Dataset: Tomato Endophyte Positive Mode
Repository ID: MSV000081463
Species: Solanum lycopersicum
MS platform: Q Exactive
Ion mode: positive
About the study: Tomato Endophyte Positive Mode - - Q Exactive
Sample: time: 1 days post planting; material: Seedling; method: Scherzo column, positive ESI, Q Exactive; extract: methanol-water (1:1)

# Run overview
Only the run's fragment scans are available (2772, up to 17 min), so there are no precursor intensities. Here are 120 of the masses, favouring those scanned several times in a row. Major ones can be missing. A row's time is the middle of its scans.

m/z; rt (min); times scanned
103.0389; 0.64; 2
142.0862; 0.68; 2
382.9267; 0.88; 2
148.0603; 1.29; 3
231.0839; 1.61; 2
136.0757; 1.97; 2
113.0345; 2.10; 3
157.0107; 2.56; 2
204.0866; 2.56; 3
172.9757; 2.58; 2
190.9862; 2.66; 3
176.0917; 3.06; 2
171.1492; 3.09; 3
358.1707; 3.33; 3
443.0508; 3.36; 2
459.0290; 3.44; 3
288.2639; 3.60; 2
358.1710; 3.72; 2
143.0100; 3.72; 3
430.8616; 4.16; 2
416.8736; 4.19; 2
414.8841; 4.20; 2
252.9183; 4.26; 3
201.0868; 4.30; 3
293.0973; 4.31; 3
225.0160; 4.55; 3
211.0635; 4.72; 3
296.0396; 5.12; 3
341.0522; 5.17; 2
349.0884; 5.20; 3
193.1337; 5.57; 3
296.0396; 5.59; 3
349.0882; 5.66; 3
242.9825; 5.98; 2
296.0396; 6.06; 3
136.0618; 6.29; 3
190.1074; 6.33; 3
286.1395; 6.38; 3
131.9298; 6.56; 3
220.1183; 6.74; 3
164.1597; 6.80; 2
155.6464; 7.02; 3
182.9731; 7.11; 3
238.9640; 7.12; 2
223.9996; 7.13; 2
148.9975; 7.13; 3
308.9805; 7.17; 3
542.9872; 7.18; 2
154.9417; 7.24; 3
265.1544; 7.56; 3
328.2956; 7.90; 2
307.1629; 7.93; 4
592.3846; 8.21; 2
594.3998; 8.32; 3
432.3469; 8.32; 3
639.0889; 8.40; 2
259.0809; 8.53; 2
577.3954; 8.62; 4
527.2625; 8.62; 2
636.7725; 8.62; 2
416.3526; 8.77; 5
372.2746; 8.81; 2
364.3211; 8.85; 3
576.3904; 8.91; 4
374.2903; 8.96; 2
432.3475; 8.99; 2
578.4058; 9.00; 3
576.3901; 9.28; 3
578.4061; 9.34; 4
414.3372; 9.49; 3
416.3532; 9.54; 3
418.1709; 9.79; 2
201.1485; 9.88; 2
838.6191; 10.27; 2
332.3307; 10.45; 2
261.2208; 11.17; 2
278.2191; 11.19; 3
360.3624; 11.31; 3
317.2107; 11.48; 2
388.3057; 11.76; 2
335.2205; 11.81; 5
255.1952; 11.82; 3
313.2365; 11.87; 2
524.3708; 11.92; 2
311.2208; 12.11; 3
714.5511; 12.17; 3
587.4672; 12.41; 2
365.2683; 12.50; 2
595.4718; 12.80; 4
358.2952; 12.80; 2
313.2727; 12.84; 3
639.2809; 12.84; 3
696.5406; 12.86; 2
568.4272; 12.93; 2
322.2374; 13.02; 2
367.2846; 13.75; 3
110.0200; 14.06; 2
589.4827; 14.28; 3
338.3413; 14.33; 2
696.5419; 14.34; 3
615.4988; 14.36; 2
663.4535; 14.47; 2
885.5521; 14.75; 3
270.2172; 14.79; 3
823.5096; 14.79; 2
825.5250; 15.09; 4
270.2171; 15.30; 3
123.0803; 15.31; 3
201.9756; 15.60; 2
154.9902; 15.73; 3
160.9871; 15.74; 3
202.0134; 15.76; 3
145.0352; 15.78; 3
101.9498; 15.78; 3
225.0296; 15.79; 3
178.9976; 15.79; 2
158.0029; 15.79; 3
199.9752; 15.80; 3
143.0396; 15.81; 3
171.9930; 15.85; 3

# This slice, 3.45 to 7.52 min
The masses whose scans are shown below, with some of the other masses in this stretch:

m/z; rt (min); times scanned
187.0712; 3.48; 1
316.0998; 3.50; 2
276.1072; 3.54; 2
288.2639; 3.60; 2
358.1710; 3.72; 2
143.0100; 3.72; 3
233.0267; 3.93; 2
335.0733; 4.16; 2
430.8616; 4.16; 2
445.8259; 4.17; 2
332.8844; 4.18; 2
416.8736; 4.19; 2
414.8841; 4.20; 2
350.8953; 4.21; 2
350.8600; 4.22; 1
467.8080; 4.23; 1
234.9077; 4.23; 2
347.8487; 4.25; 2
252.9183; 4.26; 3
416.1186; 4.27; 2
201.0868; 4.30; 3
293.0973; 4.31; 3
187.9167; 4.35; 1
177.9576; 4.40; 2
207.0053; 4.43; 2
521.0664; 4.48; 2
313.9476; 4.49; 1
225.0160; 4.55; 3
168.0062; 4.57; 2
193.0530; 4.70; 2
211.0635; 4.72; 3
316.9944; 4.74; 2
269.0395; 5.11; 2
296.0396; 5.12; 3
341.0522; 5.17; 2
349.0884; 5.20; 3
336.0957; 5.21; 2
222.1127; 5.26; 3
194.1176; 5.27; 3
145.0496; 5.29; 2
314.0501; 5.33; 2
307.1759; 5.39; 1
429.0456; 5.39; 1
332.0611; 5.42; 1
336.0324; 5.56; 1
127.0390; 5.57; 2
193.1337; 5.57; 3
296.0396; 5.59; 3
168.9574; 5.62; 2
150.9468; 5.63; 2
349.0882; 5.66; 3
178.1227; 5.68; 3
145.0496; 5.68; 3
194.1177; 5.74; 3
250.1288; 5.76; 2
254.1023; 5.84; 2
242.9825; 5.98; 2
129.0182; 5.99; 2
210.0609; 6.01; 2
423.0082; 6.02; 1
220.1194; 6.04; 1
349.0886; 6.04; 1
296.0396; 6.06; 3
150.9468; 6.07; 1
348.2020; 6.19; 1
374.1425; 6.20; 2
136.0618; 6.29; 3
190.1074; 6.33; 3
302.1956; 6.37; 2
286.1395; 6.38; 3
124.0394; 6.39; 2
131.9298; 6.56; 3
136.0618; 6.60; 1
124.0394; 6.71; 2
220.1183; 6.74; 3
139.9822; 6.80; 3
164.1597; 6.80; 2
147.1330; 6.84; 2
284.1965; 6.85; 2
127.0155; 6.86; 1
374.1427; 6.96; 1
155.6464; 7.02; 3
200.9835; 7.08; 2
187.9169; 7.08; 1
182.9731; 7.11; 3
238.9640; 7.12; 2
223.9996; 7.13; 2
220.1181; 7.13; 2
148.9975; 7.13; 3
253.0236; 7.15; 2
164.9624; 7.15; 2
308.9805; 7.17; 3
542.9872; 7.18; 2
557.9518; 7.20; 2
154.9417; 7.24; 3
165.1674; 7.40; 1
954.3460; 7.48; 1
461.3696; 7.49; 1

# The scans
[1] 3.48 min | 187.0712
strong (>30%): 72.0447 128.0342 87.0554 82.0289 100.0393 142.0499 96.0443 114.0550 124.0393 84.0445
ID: [M+H-H2O]+ of C7H12N2O5; a weak lead is CC(NC(CC(N)=O)C(=O)O)C(=O)O or something close to it. Confidence 0.52.
Annotated peaks:
72.0447: C3H6NO+
82.0289: C4H4NO+
84.0445: C4H6NO+
87.0554: C3H7N2O+
96.0443: C5H6NO+ loss of C2H5NO3
100.0393: C4H6NO2+ loss of C3H5NO2
114.0550: C5H8NO2+ loss of C2H3NO2
124.0393: C6H6NO2+ loss of CH5NO2
128.0342: C5H6NO3+ loss of C2H5NO
142.0499: C6H8NO3+ loss of CH3NO
Possible structures for C7H12N2O5 [M+H-H2O]+ (probability):
CC(NC(CC(N)=O)C(=O)O)C(=O)O (34%)
none of these (66%)

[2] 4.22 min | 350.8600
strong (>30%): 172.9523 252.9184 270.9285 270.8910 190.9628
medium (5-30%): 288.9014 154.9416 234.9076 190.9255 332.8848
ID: Likely inorganic or metal-containing ion. Confidence 0.80.

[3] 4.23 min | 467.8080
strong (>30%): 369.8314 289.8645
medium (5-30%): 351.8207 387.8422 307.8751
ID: Likely inorganic or metal-containing ion. Confidence 0.80.

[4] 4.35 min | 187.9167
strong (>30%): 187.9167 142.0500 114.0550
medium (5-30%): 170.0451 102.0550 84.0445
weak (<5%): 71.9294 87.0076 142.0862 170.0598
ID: No confident formula. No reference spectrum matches.

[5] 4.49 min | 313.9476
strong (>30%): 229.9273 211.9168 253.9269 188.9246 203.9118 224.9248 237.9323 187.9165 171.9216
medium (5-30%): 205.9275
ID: Likely inorganic or metal-containing ion. Confidence 0.80.

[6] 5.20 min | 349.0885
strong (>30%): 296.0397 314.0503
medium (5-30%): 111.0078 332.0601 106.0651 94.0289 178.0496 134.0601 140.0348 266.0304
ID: Candidate ion formulas, none certain: C13H21N2O5S2+, score 0.51; C12H17N2O10+, score 0.39. Top candidate: [M+H]+ of C13H20N2O5S2. Under C13H21N2O5S2+: assigned product ions: 314.0503 C13H16NO4S2+, 296.0397 C13H14NO3S2+, 266.0304 C12H12NO2S2+, 178.0496 C9H8NO3+, 140.0348 C6H6NO3+, 134.0601 C8H8NO+, 111.0078 C5H3O3+, 106.0651 C7H8N+, 94.0289 C5H4NO+. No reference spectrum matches.

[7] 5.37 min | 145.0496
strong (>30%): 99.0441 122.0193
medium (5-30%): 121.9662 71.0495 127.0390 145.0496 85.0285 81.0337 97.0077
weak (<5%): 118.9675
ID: Ion formula C6H9O4+; adduct and structure open. Confidence 1.00.
Annotated peaks:
71.0495: C4H7O+ loss of C2H2O3
81.0337: C5H5O+ loss of CH2O2 + H2O
85.0285: C4H5O2+ loss of C2H4O2
99.0441: C5H7O2+ loss of CH2O2
127.0390: C6H7O3+ loss of H2O
145.0496: C6H9O4+ precursor

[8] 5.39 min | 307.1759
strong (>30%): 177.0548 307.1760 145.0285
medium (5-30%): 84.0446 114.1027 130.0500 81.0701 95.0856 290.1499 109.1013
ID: [M+H]+ of C15H22N4O3, probably Feruloyl agmatine, COc1cc(C=CC(=O)NCCCCNC(=N)N)ccc1O. Confidence 0.74. Likely class: Cinnamic acids and derivatives.
Annotated peaks:
81.0701: C6H9+
84.0446: C4H6NO+
95.0856: C7H11+
109.1013: C8H13+
114.1027: C5H12N3+
130.0500: C5H8NO3+
145.0285: C9H5O2+
177.0548: C10H9O3+ feruloyl acylium
290.1499: C15H20N3O3+ loss of NH3
307.1760: C15H23N4O3+ precursor
Possible structures for C15H22N4O3 [M+H]+ (probability):
Feruloyl agmatine, COc1cc(C=CC(=O)NCCCCNC(=N)N)ccc1O (74%)
none of these (26%)

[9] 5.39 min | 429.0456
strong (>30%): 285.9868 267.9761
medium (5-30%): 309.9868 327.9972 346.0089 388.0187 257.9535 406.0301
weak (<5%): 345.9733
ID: Likely inorganic or metal-containing ion. Confidence 0.80.

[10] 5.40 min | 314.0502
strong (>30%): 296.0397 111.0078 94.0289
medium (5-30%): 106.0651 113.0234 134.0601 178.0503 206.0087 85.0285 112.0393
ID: Ion formula probably C12H12NO9+. Another ion of the same compound would help confirm this. Confidence 0.89.
Annotated peaks:
85.0285: C4H5O2+
94.0289: C5H4NO+
106.0651: C7H8N+
111.0078: C5H3O3+
112.0393: C5H6NO2+
113.0234: C5H5O3+
134.0601: C8H8NO+
178.0503: C9H8NO3+
296.0397: C12H10NO8+ loss of H2O

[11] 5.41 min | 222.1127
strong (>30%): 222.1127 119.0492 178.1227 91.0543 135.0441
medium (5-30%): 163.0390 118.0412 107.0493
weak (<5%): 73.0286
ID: Ion formula C12H16NO3+; adduct and structure open. Confidence 1.00.
Annotated peaks:
73.0286: C3H5O2+
91.0543: C7H7+
107.0493: C7H7O+
118.0412: C8H6O+•
119.0492: C8H7O+
135.0441: C8H7O2+ loss of C4H9NO
163.0390: C9H7O3+ loss of C3H9N
178.1227: C11H16NO+ loss of CO2
222.1127: C12H16NO3+ precursor

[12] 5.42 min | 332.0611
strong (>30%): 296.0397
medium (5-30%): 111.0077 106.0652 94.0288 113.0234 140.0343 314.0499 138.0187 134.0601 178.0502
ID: Ion formula C12H14NO10+; adduct and structure open. Confidence 0.92.
Annotated peaks:
94.0288: C5H4NO+
106.0652: C7H8N+
111.0077: C5H3O3+
113.0234: C5H5O3+
134.0601: C8H8NO+
138.0187: C6H4NO3+
140.0343: C6H6NO3+
178.0502: C9H8NO3+
296.0397: C12H10NO8+ loss of 2 H2O
314.0499: C12H12NO9+ loss of H2O

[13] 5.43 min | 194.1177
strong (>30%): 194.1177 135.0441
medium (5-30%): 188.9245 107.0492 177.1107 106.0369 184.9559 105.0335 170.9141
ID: Ion formula C11H16NO2+; adduct and structure open. Confidence 0.98.
Annotated peaks:
105.0335: C7H5O+ loss of C4H11NO
107.0492: C7H7O+ loss of C4H9NO
135.0441: C8H7O2+ loss of C3H9N
194.1177: C11H16NO2+ precursor

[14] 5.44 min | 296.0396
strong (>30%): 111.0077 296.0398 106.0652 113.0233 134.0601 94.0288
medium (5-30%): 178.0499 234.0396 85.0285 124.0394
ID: Precursor ion composition C12H10NO8+; no structure assigned.
Annotated peaks:
85.0285: C4H5O2+
94.0288: C5H4NO+
111.0077: C5H3O3+
113.0233: C5H5O3+
124.0394: C6H6NO2+
134.0601: C8H8NO+
178.0499: C9H8NO3+
234.0396: C11H8NO5+ loss of CH2O3
296.0398: C12H10NO8+ precursor

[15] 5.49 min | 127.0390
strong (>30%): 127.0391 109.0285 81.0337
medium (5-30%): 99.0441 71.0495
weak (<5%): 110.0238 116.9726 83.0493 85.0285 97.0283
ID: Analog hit: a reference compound | Cc1cc(O)c(C)o1 | [M+H]+ | delta +13.9793 | +O -H2. Formula C6H6O3, [M+H]+. Reads as CH2 oxidized to a carbonyl. Treat the relationship as a lead only.
Annotated peaks:
71.0495: C4H7O+ loss of C2O2
81.0337: C5H5O+ loss of CH2O2
85.0285: C4H5O2+ loss of C2H2O
99.0441: C5H7O2+ loss of CO
109.0285: C6H5O2+ loss of H2O
127.0391: C6H7O3+ precursor

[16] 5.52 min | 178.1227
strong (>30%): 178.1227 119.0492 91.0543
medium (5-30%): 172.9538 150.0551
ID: Ion formula C11H16NO+; adduct and structure open. Confidence 1.00.
Annotated peaks:
91.0543: C7H7+ loss of C4H9NO
119.0492: C8H7O+ loss of C3H9N
178.1227: C11H16NO+ precursor
Possible structures for C11H16NO [M]+ (probability):
[(E)-2-(4-hydroxyphenyl)ethenyl]-trimethylazanium, C[N+](C)(C)C=Cc1ccc(O)cc1 (12%)
trimethyl(phenacyl)azanium, C[N+](C)(C)CC(=O)c1ccccc1 (10%)
trimethyl-(4-methylbenzoyl)azanium, Cc1ccc(C(=O)[N+](C)(C)C)cc1 (6%)
(2-formylphenyl)methyl-trimethylazanium, C[N+](C)(C)Cc1ccccc1C=O (5%)
none of these (67%)

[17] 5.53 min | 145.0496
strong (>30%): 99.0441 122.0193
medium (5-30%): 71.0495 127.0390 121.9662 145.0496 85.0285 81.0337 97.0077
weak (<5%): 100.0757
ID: Ion formula C6H9O4+; adduct and structure open. Confidence 1.00.
Annotated peaks:
71.0495: C4H7O+ loss of C2H2O3
81.0337: C5H5O+ loss of CH2O2 + H2O
85.0285: C4H5O2+ loss of C2H4O2
99.0441: C5H7O2+ loss of CH2O2
127.0390: C6H7O3+ loss of H2O
145.0496: C6H9O4+ precursor

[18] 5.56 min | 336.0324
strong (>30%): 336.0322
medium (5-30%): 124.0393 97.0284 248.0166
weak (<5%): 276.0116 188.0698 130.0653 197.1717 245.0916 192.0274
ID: Neutral losses: C2H4O2 to 276.0116. Candidate ion formulas, none certain: C12H11NNaO9+, score 0.66. Top candidate: [M+Na]+ of C12H11NO9. Under C12H11NNaO9+: fragment formulas: 276.0116 C10H7NNaO7+, 248.0166 C9H7NNaO6+, 192.0274 C7H7NNaO4+, 130.0653 C9H8N+, 124.0393 C6H6NO2+, 97.0284 C5H5O2+. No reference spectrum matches.

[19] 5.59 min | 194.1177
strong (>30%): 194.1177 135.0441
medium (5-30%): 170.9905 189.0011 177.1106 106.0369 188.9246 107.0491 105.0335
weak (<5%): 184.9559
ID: Ion formula C11H16NO2+; adduct and structure open. Confidence 0.97.
Annotated peaks:
105.0335: C7H5O+ loss of C4H11NO
107.0491: C7H7O+ loss of C4H9NO
135.0441: C8H7O2+ loss of C3H9N
194.1177: C11H16NO2+ precursor

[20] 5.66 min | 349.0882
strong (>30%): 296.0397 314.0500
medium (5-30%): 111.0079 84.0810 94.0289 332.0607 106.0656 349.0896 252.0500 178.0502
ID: Ion formula probably C12H17N2O10+. Another ion of the same compound would help confirm this. Confidence 0.55.
Annotated peaks:
84.0810: C5H10N+
94.0289: C5H4NO+
106.0656: C7H8N+
111.0079: C5H3O3+
178.0502: C9H8NO3+
252.0500: C11H10NO6+
296.0397: C12H10NO8+ loss of 2 H2O + NH3
314.0500: C12H12NO9+ loss of H2O + NH3
332.0607: C12H14NO10+ loss of NH3
349.0896: C12H17N2O10+ precursor

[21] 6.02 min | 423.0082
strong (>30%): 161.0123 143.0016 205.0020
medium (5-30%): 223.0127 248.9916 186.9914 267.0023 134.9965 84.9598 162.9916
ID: Likely metal adduct ion. Confidence 0.62.

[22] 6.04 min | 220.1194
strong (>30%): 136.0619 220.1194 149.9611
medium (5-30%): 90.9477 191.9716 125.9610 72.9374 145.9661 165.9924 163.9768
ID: [M+H]+ of C10H13N5O; probably Zeatin, CC(=CCNc1nc[nH]c2ncnc1-2)CO or a near isomer. Some main peaks are unassigned, so the spectrum may be mixed.

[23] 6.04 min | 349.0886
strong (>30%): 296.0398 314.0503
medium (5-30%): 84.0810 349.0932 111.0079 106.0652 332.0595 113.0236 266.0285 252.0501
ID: Candidate ion formulas, none certain: C13H21N2O5S2+, score 0.56; C12H17N2O10+, score 0.44. Top candidate: [M+H]+ of C13H20N2O5S2. Under C13H21N2O5S2+: assigned ions: 314.0503 C13H16NO4S2+, 296.0398 C13H14NO3S2+, 252.0501 C12H14NOS2+, 113.0236 C5H5O3+, 111.0079 C5H3O3+, 106.0652 C7H8N+, 84.0810 C5H10N+. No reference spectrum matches.

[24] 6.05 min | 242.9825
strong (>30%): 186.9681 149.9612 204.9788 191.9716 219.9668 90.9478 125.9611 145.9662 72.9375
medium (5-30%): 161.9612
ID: Likely inorganic or metal-containing ion. Confidence 0.80.

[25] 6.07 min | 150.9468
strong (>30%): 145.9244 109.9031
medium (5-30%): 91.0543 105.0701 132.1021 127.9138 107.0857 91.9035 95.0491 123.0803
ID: No confident formula. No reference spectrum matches.

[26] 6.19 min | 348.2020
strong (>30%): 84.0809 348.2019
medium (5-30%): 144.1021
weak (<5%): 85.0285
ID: Ion formula probably C17H26N5O3+. Another ion of the same compound would help confirm this. Confidence 0.73.
Annotated peaks:
84.0809: C5H10N+
144.1021: C7H14NO2+
348.2019: C17H26N5O3+ precursor

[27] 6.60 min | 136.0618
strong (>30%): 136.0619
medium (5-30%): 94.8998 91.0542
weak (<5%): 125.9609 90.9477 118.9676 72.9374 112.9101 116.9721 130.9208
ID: Ion formula C5H6N5+; adduct and structure open.

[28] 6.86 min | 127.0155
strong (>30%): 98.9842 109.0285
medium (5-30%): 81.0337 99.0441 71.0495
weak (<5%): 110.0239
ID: [M+H]+ of C2H7O4P, probably Ethyl dihydrogen phosphate, CCOP(=O)(O)O. Confidence 0.79. Likely class: Organic phosphoric acids and derivatives.
Annotated peaks:
98.9842: H4O4P+ loss of C2H4
Possible structures for C2H7O4P [M+H]+ (probability):
Ethyl dihydrogen phosphate, CCOP(=O)(O)O (79%)
none of these (21%)

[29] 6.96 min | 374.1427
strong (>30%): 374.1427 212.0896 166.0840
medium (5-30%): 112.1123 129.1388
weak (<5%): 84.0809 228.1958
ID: Ion formula probably C14H25NNaO9+. Confidence 0.60.
Annotated peaks:
112.1123: C7H14N+
166.0840: C7H13NNaO2+
212.0896: C8H15NNaO4+
374.1427: C14H25NNaO9+ precursor

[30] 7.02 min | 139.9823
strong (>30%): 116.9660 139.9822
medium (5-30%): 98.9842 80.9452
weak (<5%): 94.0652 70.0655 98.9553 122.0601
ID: Likely inorganic or metal-containing ion. A better scan would help confirm this. Confidence 0.78.

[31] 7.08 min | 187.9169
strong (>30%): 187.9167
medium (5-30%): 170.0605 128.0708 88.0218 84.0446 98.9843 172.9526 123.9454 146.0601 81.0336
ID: No confident formula. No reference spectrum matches.

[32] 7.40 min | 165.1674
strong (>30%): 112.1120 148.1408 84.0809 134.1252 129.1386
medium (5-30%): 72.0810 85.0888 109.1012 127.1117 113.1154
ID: Neutral losses: NH3 to 148.1408, CH5N to 134.1252. No confident formula. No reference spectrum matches.

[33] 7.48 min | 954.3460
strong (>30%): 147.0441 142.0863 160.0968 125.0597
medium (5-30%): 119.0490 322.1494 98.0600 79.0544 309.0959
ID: Ion formula probably C40H60NO25+. Confidence 0.57.
Annotated peaks:
79.0544: C6H7+
98.0600: C5H8NO+
119.0490: C8H7O+
125.0597: C7H9O2+
142.0863: C7H12NO2+
147.0441: C9H7O2+
160.0968: C7H14NO3+
309.0959: C15H17O7+
322.1494: C13H24NO8+

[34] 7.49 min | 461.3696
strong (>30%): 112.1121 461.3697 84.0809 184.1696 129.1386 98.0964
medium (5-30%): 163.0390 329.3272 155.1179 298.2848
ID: Ion formula probably C23H49N4O5+. Confidence 0.54.
Annotated peaks:
84.0809: C5H10N+
98.0964: C6H12N+
112.1121: C7H14N+
129.1386: C7H17N2+
155.1179: C8H15N2O+
163.0390: C9H7O3+
184.1696: C11H22NO+
298.2848: C17H36N3O+
329.3272: C18H41N4O+
461.3697: C23H49N4O5+ precursor

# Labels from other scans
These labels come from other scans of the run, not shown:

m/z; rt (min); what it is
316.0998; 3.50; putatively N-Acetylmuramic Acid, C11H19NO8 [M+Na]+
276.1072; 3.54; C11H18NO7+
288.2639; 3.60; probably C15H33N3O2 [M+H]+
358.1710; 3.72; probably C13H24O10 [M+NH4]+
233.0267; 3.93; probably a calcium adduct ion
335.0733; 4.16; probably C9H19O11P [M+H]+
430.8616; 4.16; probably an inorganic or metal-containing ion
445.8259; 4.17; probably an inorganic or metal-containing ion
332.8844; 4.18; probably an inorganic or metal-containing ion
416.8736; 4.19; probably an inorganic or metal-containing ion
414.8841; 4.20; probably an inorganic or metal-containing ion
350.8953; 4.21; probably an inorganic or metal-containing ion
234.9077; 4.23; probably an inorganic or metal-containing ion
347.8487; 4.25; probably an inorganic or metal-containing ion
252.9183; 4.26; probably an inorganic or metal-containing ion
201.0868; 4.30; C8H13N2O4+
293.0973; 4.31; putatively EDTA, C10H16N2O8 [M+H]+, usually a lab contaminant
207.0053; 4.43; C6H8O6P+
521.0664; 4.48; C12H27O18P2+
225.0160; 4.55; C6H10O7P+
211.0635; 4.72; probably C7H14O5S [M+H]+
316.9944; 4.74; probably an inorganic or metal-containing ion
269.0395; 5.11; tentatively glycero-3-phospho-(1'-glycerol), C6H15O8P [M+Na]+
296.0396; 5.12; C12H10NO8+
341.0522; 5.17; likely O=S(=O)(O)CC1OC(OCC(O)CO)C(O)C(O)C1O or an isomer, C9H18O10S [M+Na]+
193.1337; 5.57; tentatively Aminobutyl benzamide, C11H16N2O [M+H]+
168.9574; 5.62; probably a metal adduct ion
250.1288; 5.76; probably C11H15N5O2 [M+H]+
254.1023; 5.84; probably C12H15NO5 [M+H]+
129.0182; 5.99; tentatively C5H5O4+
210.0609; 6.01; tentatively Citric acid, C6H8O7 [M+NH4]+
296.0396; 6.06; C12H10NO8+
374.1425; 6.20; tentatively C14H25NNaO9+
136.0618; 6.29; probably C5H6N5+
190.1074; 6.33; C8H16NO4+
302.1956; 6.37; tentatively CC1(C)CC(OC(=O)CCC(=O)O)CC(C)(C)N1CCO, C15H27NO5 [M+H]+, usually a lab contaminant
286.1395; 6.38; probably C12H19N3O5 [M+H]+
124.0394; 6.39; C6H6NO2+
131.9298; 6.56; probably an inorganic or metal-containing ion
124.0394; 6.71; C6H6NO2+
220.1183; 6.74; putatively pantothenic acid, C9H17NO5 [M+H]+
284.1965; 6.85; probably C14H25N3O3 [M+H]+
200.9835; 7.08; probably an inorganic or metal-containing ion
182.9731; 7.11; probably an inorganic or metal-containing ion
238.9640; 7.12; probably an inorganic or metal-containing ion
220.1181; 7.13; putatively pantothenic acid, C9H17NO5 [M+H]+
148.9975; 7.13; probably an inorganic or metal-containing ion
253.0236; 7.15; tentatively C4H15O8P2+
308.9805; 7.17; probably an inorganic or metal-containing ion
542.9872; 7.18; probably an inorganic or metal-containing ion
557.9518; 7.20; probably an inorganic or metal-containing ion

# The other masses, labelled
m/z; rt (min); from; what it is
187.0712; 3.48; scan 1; tentatively CC(NC(CC(N)=O)C(=O)O)C(=O)O or an isomer, C7H12N2O5 [M+H-H2O]+
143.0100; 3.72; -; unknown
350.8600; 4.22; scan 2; probably an inorganic or metal-containing ion
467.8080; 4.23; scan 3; probably an inorganic or metal-containing ion
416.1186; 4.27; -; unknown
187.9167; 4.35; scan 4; unknown
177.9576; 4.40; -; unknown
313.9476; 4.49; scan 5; probably an inorganic or metal-containing ion
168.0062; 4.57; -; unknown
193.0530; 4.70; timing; probably [M+H-H2O]+ of the molecule that gives 211.0635 (C7H14O5S)
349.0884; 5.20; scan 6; unknown
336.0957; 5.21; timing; probably [M+NH4]+ of the molecule that gives 341.0522 (likely O=S(=O)(O)CC1OC(OCC(O)CO)C(O)C(O)C1O or an isomer)
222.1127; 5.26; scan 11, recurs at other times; C12H16NO3+ (perhaps background, or a peak's tail)
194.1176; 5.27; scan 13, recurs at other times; C11H16NO2+ (perhaps background, or a peak's tail)
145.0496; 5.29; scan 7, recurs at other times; C6H9O4+ (perhaps background, or a peak's tail)
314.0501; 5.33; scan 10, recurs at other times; tentatively C12H12NO9+ (perhaps background, or a peak's tail)
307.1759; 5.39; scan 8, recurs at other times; likely Feruloyl agmatine, C15H22N4O3 [M+H]+ (perhaps background, or a peak's tail)
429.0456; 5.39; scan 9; probably an inorganic or metal-containing ion
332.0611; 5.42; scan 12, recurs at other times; C12H14NO10+ (perhaps background, or a peak's tail)
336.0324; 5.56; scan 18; unknown
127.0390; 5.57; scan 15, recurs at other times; probably C6H6O3 [M+H]+ (perhaps background, or a peak's tail)
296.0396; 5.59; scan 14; C12H10NO8+
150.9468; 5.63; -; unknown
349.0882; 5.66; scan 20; tentatively C12H17N2O10+
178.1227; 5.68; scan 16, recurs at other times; C11H16NO+ (perhaps background, or a peak's tail)
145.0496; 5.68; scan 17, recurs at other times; C6H9O4+ (perhaps background, or a peak's tail)
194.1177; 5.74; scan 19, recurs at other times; C11H16NO2+ (perhaps background, or a peak's tail)
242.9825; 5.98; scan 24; probably an inorganic or metal-containing ion
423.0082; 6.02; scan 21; probably a metal adduct ion
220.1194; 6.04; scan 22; likely Zeatin or an isomer, C10H13N5O [M+H]+ (the spectrum may be mixed)
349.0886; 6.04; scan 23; unknown
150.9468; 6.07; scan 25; unknown
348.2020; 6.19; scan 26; tentatively C17H26N5O3+
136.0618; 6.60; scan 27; probably C5H6N5+
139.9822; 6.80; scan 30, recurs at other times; probably an inorganic or metal-containing ion (perhaps background, or a peak's tail)
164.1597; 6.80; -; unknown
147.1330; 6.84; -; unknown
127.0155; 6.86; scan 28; likely Ethyl dihydrogen phosphate, C2H7O4P [M+H]+
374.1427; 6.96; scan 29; tentatively C14H25NNaO9+
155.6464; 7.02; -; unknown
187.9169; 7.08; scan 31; unknown
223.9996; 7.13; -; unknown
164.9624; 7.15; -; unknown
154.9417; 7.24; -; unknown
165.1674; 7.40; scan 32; unknown
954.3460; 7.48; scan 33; tentatively C40H60NO25+
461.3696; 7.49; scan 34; tentatively C23H49N4O5+

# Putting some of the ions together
- At 4.72 min, 2 masses probably come from one molecule, C7H14O5S: 211.0635 [M+H]+ and 193.0530 [M+H-H2O]+.
- At 5.17 min, 2 masses probably come from one molecule, likely O=S(=O)(O)CC1OC(OCC(O)CO)C(O)C(O)C1O or an isomer (C9H18O10S): 341.0522 [M+Na]+ and 336.0957 [M+NH4]+.